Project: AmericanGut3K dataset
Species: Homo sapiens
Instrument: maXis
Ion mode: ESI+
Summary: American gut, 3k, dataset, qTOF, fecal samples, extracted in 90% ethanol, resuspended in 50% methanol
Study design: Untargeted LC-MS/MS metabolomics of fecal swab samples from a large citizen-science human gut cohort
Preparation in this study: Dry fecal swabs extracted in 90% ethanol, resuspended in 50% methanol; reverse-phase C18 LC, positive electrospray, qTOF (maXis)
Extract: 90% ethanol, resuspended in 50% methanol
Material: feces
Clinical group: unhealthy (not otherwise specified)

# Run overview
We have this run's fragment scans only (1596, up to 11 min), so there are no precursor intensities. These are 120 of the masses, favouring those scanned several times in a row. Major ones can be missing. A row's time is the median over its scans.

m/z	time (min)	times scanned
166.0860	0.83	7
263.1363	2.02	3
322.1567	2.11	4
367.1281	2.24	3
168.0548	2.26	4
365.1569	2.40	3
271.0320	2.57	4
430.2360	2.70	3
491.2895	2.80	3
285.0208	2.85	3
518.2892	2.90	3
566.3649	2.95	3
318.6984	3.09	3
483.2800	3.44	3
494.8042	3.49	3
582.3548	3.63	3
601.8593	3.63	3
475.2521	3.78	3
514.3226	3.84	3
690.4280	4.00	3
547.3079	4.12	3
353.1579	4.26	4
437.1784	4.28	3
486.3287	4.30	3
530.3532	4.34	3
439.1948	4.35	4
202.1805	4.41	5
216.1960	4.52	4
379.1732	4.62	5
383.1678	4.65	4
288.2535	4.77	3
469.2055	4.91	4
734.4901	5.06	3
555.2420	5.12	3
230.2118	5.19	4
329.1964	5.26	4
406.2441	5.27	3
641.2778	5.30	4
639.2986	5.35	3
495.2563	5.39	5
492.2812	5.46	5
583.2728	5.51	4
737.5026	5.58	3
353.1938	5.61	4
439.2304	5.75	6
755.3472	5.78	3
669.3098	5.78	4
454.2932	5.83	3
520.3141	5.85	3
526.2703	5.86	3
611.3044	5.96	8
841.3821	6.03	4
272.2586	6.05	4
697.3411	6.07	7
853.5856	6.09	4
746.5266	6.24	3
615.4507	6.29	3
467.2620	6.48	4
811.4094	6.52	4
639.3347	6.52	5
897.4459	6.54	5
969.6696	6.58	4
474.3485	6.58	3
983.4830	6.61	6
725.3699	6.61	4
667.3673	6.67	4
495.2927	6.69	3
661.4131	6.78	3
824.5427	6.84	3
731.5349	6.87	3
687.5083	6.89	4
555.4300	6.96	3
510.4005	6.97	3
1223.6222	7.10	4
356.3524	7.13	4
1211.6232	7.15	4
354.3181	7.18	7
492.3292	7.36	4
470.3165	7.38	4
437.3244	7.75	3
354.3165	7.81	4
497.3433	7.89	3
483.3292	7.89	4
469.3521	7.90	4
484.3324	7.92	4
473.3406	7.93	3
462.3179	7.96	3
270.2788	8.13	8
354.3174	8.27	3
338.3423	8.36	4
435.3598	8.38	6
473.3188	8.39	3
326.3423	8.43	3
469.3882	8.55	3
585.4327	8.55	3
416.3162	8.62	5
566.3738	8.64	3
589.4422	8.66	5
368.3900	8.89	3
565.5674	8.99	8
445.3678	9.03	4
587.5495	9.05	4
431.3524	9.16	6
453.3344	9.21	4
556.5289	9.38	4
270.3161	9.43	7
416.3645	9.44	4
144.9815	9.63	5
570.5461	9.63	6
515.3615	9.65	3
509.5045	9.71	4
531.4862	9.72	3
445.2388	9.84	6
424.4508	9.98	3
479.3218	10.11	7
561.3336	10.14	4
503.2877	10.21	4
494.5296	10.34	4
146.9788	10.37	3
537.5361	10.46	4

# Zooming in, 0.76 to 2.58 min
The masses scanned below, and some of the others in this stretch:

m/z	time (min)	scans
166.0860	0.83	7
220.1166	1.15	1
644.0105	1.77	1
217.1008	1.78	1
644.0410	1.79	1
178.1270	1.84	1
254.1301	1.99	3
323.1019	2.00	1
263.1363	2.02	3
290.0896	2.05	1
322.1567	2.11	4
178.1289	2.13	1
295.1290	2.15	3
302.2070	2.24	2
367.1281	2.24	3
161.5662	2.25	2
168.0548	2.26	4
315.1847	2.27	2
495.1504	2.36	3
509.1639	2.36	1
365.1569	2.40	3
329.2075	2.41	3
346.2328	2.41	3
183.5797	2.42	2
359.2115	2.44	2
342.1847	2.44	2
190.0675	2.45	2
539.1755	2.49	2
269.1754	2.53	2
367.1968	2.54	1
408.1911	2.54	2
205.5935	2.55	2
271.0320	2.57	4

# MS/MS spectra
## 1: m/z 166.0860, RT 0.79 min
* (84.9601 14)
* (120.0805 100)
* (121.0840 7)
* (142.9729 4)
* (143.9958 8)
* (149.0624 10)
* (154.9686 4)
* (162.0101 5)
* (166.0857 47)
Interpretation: Likely Phenylalanine, NC(Cc1ccccc1)C(=O)O (C9H11NO2, [M+H]+). This scan alone may not settle the call.
Peaks: 120.0805 = C8H10N+ phenylalanine immonium; 166.0857 = C9H12NO2+ (precursor)
Possible structures for C9H11NO2 [M+H]+ (probability): Phenylalanine, NC(Cc1ccccc1)C(=O)O (76%); something else (24%)

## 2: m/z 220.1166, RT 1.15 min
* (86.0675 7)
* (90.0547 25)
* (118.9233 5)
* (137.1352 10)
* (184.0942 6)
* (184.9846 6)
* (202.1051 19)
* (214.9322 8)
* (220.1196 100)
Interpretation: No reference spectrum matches. No confident formula. Losses from the precursor: H2O to 202.1051, 2 H2O to 184.0942. By mass alone: 90.0547 C3H8NO2+.

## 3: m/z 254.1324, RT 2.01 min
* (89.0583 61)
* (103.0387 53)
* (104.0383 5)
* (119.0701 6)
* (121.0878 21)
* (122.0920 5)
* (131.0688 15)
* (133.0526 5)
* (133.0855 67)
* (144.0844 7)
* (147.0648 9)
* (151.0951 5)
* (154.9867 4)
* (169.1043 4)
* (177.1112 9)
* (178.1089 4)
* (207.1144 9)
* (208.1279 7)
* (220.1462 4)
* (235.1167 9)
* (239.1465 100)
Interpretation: Likely magnesium adduct ion: MgC8H21N3O3Na+.

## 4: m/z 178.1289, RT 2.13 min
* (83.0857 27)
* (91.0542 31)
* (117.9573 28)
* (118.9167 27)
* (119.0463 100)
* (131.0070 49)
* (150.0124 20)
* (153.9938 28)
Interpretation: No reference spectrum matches. No confident formula.

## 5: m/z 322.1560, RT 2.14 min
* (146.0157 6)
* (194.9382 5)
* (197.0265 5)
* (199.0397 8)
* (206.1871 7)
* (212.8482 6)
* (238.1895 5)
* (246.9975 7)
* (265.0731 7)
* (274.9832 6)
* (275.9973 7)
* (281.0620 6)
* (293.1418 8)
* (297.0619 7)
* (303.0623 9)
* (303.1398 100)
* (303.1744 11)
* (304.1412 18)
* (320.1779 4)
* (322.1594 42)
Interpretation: Tentative composition C19H20N3O2+. This scan alone may not settle the call.

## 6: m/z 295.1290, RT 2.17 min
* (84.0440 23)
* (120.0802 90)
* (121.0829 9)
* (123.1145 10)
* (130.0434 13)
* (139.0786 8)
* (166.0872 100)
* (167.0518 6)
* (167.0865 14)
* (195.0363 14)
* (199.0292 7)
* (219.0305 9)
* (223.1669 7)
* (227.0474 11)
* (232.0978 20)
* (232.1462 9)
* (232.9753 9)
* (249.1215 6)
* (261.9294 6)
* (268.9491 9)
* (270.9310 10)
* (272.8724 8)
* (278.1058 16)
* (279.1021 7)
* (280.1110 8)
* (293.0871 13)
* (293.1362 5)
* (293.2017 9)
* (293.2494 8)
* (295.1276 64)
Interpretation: Composition C14H19N2O5+; not identified further.

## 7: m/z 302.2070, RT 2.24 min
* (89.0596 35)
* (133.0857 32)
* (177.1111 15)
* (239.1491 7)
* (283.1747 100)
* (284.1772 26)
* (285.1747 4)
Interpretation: Likely magnesium adduct ion: MgC16H31O2Na+.

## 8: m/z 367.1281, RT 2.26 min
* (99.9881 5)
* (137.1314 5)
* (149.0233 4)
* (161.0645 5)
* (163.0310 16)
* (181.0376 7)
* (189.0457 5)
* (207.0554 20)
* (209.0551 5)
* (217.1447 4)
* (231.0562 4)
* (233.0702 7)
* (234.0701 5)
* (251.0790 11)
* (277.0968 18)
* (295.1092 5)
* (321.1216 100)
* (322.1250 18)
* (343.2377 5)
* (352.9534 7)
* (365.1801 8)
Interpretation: Tentative composition C20H19N2O5+. This scan alone may not settle the call.
Peaks: 149.0233 = C8H5O3+; 207.0554 = C13H7N2O+; 209.0551 = C9H9N2O4+; 233.0702 = C15H9N2O+; 251.0790 = C12H13NO5+•; 277.0968 = C17H13N2O2+ (loss of C3H6O3); 321.1216 = C19H17N2O3+ (loss of CH2O2)

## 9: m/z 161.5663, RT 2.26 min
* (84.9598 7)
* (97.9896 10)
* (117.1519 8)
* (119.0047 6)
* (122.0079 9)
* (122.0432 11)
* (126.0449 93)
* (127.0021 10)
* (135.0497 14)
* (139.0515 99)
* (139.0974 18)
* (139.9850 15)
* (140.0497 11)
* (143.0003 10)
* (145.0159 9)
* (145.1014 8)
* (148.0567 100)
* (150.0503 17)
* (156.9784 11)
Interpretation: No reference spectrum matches. No confident formula.

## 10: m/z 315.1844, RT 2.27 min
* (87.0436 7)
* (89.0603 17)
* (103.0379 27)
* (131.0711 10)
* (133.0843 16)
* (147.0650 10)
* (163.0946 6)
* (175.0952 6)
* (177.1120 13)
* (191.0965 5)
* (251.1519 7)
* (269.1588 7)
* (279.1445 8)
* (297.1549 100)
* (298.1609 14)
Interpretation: Likely magnesium adduct ion: MgC15H31O3S+.

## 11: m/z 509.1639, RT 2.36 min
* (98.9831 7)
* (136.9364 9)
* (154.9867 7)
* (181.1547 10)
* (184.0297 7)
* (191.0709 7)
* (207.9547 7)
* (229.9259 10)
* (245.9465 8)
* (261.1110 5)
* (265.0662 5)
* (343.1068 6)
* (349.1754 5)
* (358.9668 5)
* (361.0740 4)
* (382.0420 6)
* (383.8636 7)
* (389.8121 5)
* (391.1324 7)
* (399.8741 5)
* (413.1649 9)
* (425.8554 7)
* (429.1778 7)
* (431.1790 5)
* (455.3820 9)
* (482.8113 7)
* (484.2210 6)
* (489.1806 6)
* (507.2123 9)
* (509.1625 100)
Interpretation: Tentative composition C22H30NaO12+. This scan alone may not settle the call.

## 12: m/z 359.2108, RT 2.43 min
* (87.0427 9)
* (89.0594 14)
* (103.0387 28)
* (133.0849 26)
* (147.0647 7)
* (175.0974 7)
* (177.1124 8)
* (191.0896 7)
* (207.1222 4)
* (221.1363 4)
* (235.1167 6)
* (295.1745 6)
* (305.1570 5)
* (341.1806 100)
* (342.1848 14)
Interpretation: Likely magnesium adduct ion: MgC17H35O4S+.

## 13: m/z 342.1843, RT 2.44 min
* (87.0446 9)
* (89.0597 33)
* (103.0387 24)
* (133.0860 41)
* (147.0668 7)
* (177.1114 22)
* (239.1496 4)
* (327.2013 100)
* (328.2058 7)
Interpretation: Likely magnesium adduct ion: MgC18H28N3S+.

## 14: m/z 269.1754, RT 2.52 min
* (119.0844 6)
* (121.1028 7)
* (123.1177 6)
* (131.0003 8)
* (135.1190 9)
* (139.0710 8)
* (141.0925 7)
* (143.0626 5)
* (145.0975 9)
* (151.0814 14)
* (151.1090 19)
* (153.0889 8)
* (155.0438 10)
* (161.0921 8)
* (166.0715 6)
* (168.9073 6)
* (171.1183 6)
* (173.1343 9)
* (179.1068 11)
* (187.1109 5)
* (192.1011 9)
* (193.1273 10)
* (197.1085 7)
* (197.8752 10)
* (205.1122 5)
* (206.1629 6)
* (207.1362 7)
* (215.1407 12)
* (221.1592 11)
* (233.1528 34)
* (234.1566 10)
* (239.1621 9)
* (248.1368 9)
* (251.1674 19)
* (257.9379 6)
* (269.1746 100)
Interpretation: Tentative composition C15H25O4+.

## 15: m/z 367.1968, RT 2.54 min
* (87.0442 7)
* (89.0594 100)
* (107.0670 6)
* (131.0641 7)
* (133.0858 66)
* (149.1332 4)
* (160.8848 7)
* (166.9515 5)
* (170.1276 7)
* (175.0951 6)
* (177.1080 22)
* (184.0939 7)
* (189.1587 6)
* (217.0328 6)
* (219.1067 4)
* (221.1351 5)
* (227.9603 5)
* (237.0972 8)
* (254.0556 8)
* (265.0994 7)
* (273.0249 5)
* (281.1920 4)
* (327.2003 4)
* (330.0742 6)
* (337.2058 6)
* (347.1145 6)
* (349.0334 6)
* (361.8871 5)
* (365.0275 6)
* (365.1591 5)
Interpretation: Tentative composition C16H31O9+.
Peaks: 87.0442 = C4H7O2+; 89.0594 = C4H9O2+; 133.0858 = C6H13O3+; 149.1332 = C11H17+; 175.0951 = C8H15O4+; 237.0972 = C9H17O7+

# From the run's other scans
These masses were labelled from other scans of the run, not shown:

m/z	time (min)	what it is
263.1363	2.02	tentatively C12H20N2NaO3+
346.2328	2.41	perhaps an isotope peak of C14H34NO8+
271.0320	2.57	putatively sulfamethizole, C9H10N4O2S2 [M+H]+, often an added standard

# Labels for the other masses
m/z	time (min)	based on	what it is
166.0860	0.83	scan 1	likely Phenylalanine, C9H11NO2 [M+H]+
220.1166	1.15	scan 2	unknown
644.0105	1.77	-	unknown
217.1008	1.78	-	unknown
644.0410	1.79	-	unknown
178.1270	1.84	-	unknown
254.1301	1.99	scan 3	probably a magnesium adduct ion
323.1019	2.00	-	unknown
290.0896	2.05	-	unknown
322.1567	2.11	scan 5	tentatively C19H20N3O2+
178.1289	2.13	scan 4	unknown
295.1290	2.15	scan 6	probably C14H19N2O5+
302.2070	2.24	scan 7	probably a magnesium adduct ion
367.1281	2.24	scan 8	tentatively C20H19N2O5+
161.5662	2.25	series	probably an ethoxylated polymer, in a series with steps of C2H4O
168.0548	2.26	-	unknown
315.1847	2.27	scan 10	probably a magnesium adduct ion, in a PEG-type series, so probably a contaminant
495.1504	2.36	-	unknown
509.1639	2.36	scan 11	tentatively C22H30NaO12+
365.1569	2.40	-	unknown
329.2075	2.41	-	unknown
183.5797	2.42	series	probably an ethoxylated polymer, in a series with steps of C2H4O
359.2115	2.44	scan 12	probably a magnesium adduct ion, in a PEG-type series, so probably a contaminant
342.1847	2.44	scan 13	probably a magnesium adduct ion
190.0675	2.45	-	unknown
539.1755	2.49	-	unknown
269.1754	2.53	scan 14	tentatively C15H25O4+
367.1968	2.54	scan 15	tentatively C16H31O9+
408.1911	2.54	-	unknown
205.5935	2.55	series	probably an ethoxylated polymer, in a series with steps of C2H4O